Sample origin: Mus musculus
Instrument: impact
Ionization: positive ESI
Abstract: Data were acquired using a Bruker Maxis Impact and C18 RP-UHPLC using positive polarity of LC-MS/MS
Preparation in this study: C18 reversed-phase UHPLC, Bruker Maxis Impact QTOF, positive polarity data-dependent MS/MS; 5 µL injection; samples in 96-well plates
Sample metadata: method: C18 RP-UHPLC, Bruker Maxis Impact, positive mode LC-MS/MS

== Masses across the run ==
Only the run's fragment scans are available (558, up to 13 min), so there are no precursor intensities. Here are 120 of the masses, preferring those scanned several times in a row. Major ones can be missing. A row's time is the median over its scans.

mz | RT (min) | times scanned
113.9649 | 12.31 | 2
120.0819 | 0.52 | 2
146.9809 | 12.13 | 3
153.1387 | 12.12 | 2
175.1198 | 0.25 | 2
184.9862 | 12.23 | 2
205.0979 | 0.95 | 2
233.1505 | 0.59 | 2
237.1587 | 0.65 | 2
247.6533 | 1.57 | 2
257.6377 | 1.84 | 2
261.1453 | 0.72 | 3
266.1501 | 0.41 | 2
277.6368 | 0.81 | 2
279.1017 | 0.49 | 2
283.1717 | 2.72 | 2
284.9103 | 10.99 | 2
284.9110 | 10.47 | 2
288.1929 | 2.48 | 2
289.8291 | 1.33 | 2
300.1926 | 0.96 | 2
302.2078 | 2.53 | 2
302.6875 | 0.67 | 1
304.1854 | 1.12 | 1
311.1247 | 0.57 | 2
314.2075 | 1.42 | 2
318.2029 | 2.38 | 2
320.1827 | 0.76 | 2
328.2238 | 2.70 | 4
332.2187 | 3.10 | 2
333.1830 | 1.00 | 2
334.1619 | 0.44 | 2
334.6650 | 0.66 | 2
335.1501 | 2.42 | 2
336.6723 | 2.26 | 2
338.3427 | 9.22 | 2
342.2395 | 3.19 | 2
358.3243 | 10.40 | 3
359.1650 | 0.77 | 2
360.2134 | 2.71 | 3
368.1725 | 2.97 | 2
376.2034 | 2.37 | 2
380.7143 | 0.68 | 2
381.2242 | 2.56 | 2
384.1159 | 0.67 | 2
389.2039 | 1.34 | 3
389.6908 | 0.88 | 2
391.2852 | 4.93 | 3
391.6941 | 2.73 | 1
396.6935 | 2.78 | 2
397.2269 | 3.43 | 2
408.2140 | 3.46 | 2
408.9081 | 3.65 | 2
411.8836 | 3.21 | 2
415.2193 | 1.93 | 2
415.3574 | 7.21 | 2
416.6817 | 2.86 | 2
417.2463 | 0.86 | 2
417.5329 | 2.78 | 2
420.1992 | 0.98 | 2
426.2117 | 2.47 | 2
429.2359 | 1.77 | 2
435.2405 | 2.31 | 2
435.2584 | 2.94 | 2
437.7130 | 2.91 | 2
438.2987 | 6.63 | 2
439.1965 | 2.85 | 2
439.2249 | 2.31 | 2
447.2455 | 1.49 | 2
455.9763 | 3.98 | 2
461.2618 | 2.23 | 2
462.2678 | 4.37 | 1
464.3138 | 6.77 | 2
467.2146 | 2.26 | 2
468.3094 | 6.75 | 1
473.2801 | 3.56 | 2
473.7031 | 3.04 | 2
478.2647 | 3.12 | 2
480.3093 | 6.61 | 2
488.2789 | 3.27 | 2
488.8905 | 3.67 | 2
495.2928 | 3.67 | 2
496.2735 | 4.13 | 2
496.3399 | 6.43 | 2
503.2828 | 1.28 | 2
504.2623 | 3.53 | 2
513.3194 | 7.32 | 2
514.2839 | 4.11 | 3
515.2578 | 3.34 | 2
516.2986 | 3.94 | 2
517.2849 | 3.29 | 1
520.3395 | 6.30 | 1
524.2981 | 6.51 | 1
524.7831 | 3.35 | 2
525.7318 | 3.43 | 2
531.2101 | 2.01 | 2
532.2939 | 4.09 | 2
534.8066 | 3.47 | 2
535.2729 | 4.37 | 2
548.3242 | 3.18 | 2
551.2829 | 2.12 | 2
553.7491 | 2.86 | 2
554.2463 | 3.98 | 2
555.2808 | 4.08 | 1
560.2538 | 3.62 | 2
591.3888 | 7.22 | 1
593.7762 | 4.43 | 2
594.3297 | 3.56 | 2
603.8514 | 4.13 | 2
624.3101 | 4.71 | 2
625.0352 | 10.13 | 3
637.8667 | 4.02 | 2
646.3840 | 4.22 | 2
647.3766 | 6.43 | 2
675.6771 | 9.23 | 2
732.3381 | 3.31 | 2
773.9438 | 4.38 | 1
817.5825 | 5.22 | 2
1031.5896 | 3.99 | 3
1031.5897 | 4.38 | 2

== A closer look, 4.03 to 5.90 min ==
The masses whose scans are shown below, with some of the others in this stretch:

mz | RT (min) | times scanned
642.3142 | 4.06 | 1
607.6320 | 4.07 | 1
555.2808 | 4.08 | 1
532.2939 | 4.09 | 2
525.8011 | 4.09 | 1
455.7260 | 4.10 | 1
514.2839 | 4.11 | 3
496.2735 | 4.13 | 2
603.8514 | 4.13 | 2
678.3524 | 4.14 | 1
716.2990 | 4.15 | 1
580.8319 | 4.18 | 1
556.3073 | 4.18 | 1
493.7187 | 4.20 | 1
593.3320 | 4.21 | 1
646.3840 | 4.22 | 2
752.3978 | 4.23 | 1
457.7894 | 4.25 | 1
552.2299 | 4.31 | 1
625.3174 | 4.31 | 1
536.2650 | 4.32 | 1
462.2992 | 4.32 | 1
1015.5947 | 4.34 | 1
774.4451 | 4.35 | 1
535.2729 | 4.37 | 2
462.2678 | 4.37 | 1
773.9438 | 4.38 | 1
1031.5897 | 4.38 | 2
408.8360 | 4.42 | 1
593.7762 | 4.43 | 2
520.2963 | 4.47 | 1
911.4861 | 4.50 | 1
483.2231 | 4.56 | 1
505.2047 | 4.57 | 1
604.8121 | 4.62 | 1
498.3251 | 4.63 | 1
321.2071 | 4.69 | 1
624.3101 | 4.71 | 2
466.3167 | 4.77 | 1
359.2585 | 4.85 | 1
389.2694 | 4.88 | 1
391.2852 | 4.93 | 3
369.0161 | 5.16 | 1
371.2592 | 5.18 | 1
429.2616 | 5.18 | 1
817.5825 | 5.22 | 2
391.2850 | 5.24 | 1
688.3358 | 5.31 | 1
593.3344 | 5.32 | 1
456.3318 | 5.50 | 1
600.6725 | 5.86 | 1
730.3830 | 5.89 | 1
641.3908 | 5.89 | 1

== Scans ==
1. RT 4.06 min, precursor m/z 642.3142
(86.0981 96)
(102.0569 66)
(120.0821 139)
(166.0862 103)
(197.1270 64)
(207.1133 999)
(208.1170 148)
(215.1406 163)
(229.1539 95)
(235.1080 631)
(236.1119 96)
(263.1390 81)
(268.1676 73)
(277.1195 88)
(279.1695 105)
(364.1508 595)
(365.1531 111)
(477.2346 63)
Assigned product ions: 364.1508 C17H22N3O6+, 235.1080 C12H15N2O3+, 215.1406 C10H19N2O3+, 207.1133 C11H15N2O2+. Ion C32H44N5O9+, likely [M+H]+ of C32H43N5O9; structure open.

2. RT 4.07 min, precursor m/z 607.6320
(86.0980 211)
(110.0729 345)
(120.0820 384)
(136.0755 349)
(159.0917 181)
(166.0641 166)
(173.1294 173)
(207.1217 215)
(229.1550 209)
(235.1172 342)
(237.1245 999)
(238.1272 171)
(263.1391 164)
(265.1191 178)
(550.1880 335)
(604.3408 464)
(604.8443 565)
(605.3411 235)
Fragments with one fitting formula: 159.0917 C10H11N2+. Commonly read as 159.0917 (tryptophan immonium), though other structures fit.

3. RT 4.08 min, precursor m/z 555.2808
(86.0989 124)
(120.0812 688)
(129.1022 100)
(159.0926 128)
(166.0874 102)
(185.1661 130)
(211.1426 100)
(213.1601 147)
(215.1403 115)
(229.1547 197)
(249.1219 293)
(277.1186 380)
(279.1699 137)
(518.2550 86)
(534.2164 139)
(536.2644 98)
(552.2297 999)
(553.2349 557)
Fragments with one fitting formula: 159.0926 C10H11N2+.

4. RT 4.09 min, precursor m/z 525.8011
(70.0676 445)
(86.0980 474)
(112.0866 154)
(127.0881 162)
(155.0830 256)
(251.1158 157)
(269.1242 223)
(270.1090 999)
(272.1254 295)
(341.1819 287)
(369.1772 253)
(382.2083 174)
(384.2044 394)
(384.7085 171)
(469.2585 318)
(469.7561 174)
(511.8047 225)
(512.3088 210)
Fragments with one fitting formula: 127.0881 C6H11N2O+.

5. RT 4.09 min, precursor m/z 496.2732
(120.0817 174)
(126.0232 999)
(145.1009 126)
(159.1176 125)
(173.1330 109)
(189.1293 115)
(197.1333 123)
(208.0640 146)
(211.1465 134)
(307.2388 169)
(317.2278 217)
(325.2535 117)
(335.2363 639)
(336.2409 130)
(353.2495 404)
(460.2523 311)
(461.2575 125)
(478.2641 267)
Losses from the precursor: H2O to 478.2641, 2 H2O to 460.2523. Assigned product ions: 460.2523 C26H38NO4S+, 353.2495 C24H33O2+, 335.2363 C24H31O+, 126.0232 C2H8NO3S+. Ion C26H42NO6S+, likely [M+H]+ of C26H41NO6S; structure open.

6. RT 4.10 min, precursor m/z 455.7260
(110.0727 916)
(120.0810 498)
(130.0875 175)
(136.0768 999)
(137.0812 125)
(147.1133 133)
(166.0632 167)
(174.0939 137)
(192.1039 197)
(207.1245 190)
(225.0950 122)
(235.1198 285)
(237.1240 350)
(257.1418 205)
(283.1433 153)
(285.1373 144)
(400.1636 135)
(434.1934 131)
Fragments with one fitting formula: 147.1133 C6H15N2O2+, 130.0875 C6H12NO2+.

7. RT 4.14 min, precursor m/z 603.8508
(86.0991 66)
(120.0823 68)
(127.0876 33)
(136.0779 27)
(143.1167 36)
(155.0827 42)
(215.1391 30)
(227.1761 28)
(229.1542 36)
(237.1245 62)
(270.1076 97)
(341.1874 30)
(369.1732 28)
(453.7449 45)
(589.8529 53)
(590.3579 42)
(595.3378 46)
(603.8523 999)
Fragments with one fitting formula: 127.0876 C6H11N2O+.

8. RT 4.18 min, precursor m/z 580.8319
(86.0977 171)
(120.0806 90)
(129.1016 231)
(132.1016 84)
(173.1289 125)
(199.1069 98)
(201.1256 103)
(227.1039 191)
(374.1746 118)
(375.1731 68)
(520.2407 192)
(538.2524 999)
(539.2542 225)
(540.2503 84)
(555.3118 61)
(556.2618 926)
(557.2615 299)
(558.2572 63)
Fragments with one fitting formula: 86.0977 C5H12N+. Commonly read as 86.0977 (leucine or isoleucine immonium), though other structures fit.

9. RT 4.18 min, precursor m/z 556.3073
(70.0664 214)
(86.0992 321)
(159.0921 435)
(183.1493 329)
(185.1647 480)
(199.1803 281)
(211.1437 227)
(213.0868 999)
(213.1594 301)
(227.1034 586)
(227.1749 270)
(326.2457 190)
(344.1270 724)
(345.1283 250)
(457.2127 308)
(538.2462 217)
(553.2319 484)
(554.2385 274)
Fragments with one fitting formula: 159.0921 C10H11N2+, 70.0664 C4H8N+. Commonly read as 159.0921 (tryptophan immonium), 70.0664 (proline immonium), though other structures fit.

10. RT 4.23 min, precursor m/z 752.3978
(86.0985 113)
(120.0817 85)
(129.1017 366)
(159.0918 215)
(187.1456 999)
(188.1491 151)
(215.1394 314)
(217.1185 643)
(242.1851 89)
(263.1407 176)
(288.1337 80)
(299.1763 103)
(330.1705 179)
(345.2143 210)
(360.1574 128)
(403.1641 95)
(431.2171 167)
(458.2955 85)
Fragments with one fitting formula: 159.0918 C10H11N2+. Commonly read as 159.0918 (tryptophan immonium), though other structures fit.

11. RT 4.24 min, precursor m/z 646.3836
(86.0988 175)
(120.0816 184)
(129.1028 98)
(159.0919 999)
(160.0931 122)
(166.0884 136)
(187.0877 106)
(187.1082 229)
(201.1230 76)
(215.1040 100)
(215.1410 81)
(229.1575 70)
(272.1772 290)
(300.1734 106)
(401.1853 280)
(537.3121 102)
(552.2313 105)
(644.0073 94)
Fragments with one fitting formula: 159.0919 C10H11N2+. Commonly read as 159.0919 (tryptophan immonium), though other structures fit.

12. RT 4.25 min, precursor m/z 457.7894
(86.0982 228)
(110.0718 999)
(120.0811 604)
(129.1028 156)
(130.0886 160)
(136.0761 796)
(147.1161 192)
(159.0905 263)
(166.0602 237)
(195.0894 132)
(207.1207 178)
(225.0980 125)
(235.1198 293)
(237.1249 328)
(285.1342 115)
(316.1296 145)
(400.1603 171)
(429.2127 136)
No confident match or formula.

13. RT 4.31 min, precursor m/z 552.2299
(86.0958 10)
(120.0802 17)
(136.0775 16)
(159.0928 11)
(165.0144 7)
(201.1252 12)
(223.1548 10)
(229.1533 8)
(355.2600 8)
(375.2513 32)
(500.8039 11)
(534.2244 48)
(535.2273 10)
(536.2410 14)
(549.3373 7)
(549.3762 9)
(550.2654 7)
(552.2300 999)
Ion formula probably C24H34N5O10+. This spectrum alone may not be enough to confirm it.
Chance of each structure for C24H33N5O10 [M+H]+:
- 0.39 CC(NC(=O)C(N)CC(=O)O)C(=O)NC(Cc1ccc(O)cc1)C(=O)N1CCCC1C(=O)NC(CO)C(=O)O
- 0.61 something else

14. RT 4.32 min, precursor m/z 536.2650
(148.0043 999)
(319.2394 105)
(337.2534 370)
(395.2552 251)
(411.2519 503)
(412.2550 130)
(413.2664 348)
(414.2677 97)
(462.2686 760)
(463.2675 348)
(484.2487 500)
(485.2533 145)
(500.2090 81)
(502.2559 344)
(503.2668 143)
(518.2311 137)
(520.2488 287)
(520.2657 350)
Fragments: 463.2675 C24H40NaO7+, 413.2664 C24H38NaO4+, 411.2519 C24H36NaO4+. Tentatively CC(CCC(=O)NCCS(=O)(=O)O)C1CCC2C3C(O)CC4CC(O)CCC4(C)C3CC(=O)C12C or a related isomer (C26H43NO7S, [M+Na]+).

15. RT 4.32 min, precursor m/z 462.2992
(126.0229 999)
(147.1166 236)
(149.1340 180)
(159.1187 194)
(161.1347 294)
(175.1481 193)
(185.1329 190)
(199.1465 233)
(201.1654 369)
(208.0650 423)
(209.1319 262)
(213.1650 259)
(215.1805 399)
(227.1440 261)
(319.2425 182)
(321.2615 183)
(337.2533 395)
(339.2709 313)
Fragments with one fitting formula: 149.1340 C11H17+.

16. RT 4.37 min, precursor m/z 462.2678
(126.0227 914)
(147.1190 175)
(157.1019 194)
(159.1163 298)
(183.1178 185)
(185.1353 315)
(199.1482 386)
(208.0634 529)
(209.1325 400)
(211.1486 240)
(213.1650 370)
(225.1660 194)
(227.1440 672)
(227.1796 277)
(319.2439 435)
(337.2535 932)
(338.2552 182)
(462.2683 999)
Fragments: 337.2535 C24H33O+, 126.0227 C2H8NO3S+. Ion formula probably C26H40NO4S+.

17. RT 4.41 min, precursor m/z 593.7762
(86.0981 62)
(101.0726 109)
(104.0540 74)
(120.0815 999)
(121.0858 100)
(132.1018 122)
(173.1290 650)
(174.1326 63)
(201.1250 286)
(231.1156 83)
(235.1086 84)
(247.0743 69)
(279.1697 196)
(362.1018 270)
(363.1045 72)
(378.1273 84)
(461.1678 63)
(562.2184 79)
Not annotated.

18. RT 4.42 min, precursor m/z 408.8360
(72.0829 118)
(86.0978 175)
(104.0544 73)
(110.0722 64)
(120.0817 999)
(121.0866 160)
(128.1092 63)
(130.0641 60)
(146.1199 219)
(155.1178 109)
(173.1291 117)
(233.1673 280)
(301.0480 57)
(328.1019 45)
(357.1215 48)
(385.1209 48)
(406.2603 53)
Fragments with one fitting formula: 86.0978 C5H12N+. Commonly read as 86.0978 (leucine or isoleucine immonium), though other structures fit.

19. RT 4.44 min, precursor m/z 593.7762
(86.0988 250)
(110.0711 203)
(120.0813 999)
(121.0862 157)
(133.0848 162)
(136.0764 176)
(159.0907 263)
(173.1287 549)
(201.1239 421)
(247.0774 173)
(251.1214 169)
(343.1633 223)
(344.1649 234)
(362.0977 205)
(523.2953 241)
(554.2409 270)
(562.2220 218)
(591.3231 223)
Fragments with one fitting formula: 110.0711 C5H8N3+. Commonly read as 110.0711 (histidine immonium), though other structures fit.

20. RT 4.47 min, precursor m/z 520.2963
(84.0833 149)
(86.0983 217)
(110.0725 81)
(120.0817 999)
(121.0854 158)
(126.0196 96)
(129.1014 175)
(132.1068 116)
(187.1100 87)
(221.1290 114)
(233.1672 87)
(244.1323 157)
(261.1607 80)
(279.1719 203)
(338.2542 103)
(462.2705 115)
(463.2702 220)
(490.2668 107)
Fragments with one fitting formula: 126.0196 C5H4NO3+.

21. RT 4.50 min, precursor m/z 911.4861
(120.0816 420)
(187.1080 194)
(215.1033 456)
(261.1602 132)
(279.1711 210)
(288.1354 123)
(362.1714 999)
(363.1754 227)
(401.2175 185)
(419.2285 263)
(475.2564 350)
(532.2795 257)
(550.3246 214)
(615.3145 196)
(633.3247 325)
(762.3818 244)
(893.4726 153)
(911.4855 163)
Fragments: 288.1354 C15H18N3O3+, 279.1711 C15H23N2O3+, 261.1602 C15H21N2O2+, 215.1033 C9H15N2O4+, 187.1080 C8H15N2O3+. Ion C45H67N8O12+, likely [M+H]+ of C45H66N8O12; structure open.

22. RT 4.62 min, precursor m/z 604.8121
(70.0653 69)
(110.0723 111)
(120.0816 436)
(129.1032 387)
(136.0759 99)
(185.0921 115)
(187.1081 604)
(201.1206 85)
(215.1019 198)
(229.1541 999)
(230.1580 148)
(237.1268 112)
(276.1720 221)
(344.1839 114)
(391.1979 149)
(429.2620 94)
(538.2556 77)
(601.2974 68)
Fragments with one fitting formula: 70.0653 C4H8N+.

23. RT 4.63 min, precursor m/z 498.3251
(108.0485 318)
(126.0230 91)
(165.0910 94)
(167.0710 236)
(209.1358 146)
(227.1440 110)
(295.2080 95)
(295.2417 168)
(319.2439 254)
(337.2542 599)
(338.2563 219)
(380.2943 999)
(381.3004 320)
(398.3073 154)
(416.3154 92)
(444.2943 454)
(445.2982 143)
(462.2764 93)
Losses from the precursor: 3 H2O to 444.2943. Fragments: 444.2943 C27H42NO2S+, 398.3073 C26H40NO2+, 337.2542 C24H33O+, 319.2439 C24H31+, 167.0710 C9H11O3+, 108.0485 C3H10NOS+. Likely CC(CCC(=O)NCCS(C)=O)C1CCC2C3C(O)CC4CC(O)CCC4(C)C3CC(O)C12C (C27H47NO5S, [M+H]+).
Chance of each structure for C27H47NO5S [M+H]+:
- 0.72 CC(CCC(=O)NCCS(C)=O)C1CCC2C3C(O)CC4CC(O)CCC4(C)C3CC(O)C12C
- 0.28 something else

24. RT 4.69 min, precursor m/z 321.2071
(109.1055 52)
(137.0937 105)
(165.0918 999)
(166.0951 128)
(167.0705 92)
Fragment formulas: 167.0705 C9H11O3+, 165.0918 C10H13O2+. Tentatively 5'-Carboxy-alpha-chromanol, Cc1c(C)c2c(c(C)c1O)CCC(C)(CCCC(C)C(=O)O)O2 (C19H28O4, [M+H]+).
Chance of each structure for C19H28O4 [M+H]+:
- 0.62 5'-Carboxy-alpha-chromanol, Cc1c(C)c2c(c(C)c1O)CCC(C)(CCCC(C)C(=O)O)O2
- 0.05 Cc1c(C)c2c(c(C)c1O)CCC(C)(CCC(=O)OC(C)C)O2
- 0.33 something else

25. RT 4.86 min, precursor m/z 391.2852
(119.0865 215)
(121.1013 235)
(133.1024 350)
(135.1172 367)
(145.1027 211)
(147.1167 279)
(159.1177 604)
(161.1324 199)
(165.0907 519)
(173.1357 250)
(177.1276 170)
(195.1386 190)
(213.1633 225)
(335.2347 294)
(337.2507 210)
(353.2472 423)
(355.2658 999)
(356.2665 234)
Losses from the precursor: 2 H2O to 355.2658. Fragment formulas: 355.2658 C24H35O2+, 159.1177 C12H15+, 135.1172 C10H15+, 133.1024 C10H13+. Ion C24H39O4+, likely [M+H]+ of C24H38O4; structure open. Likely class: Steroids and steroid derivatives.
Chance of each structure:
- 0.16 CC(CCC(=O)O)C1CCC2C3CC(=O)C4CC(O)CCC4(C)C3CCC12C as [M+H]+
- 0.06 3beta,7beta-Dihydroxychol-5-en-24-oic Acid, CC(CCC(=O)O)C1CCC2C3C(O)C=C4CC(O)CCC4(C)C3CCC12C as [M+H]+
- 0.04 Muricholic acid, CC(CCC(=O)O)C1CCC2C3C(O)C(O)C4CC(O)CCC4(C)C3CCC12C as [M+H-H2O]+
- 0.04 12alpha-hydroxy-3-oxo-5beta-cholan-24-oate, CC(CCC(=O)O)C1CCC2C3CCC4CC(=O)CCC4(C)C3CC(O)C12C as [M+H]+
- 0.70 something else

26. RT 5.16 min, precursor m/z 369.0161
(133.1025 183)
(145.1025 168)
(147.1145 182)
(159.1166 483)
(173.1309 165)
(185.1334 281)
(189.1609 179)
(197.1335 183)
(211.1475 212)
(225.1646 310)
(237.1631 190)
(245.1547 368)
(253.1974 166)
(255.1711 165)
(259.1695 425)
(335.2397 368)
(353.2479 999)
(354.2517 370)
Fragments with one fitting formula: 145.1025 C11H13+, 133.1025 C10H13+.

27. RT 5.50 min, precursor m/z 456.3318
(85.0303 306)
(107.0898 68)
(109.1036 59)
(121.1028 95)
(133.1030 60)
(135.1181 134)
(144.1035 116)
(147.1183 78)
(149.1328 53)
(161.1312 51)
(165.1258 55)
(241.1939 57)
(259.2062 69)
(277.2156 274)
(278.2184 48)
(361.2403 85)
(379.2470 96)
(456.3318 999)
Fragment formulas: 361.2403 C22H33O4+, 144.1035 C7H14NO2+, 135.1181 C10H15+, 121.1028 C9H13+. Ion formula probably C25H46NO6+.

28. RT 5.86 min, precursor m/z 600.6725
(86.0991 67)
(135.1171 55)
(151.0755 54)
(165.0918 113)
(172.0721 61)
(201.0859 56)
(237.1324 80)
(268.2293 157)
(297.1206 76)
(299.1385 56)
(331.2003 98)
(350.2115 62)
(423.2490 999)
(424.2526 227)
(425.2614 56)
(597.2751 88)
Fragments with one fitting formula: 172.0721 C6H10N3O3+, 135.1171 C10H15+.

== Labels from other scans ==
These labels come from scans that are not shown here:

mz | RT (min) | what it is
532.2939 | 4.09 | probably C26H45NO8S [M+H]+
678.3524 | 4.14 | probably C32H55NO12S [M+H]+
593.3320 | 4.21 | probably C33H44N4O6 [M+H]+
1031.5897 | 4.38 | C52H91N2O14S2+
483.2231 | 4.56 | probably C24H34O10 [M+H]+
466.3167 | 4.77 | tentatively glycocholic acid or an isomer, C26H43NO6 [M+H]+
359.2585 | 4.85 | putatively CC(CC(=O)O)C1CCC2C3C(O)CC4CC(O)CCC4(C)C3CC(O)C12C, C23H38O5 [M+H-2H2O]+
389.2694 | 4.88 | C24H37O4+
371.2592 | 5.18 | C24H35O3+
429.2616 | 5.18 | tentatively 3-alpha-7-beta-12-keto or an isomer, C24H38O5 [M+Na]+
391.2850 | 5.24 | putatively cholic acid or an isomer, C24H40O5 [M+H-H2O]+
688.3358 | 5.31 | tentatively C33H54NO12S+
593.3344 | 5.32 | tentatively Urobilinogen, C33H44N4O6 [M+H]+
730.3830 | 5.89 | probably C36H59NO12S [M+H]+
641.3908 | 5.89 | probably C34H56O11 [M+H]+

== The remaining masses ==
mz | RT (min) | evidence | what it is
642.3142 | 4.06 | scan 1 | probably C32H43N5O9 [M+H]+
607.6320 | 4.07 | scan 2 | no label
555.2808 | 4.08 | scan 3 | no label
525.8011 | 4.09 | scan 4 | no label
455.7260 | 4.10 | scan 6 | no label
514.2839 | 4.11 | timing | probably [M+H-H2O]+ of the molecule that gives 532.2939 (C26H45NO8S)
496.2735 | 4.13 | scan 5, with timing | probably [M+H-2H2O]+ of the molecule that gives 532.2939 (C26H45NO8S)
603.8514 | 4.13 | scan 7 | no label
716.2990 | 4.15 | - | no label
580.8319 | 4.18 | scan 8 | no label
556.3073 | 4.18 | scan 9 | no label
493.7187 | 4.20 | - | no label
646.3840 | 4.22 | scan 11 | no label
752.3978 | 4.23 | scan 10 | no label
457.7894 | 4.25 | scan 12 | no label
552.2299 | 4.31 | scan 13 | tentatively C24H34N5O10+
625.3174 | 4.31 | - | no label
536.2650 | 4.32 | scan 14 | tentatively CC(CCC(=O)NCCS(=O)(=O)O)C1CCC2C3C(O)CC4CC(O)CCC4(C)C3CC(=O)C12C or an isomer, C26H43NO7S [M+Na]+
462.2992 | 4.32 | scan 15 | no label
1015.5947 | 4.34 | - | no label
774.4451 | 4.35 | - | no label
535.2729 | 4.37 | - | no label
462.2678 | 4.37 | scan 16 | tentatively C26H40NO4S+
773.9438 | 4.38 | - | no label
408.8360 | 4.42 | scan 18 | no label
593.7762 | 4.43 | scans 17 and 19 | no label
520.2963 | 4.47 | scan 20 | no label
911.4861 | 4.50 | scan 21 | probably C45H66N8O12 [M+H]+
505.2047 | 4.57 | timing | probably [M+Na]+ of the molecule that gives 483.2231 (C24H34O10)
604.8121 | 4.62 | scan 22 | no label
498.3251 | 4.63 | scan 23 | likely CC(CCC(=O)NCCS(C)=O)C1CCC2C3C(O)CC4CC(O)CCC4(C)C3CC(O)C12C, C27H47NO5S [M+H]+
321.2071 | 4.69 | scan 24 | tentatively 5'-Carboxy-alpha-chromanol, C19H28O4 [M+H]+
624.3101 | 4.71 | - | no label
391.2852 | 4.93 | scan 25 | probably C24H38O4 [M+H]+
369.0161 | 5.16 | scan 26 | no label
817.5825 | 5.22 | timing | probably [2M+H]+ of the molecule that gives 391.2850 (putatively cholic acid or an isomer)
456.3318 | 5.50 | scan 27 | tentatively C25H46NO6+
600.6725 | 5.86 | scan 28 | no label

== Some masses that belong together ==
- At 4.09 min, 3 masses probably come from one molecule, C26H45NO8S: 532.2939 [M+H]+, 514.2839 [M+H-H2O]+ and 496.2735 [M+H-2H2O]+.
- At 4.56 min, 2 masses probably come from one molecule, C24H34O10: 483.2231 [M+H]+ and 505.2047 [M+Na]+.
- At 5.24 min, 2 masses probably come from one molecule, putatively cholic acid or an isomer (C24H40O5): 391.2850 [M+H-H2O]+ and 817.5825 [2M+H]+.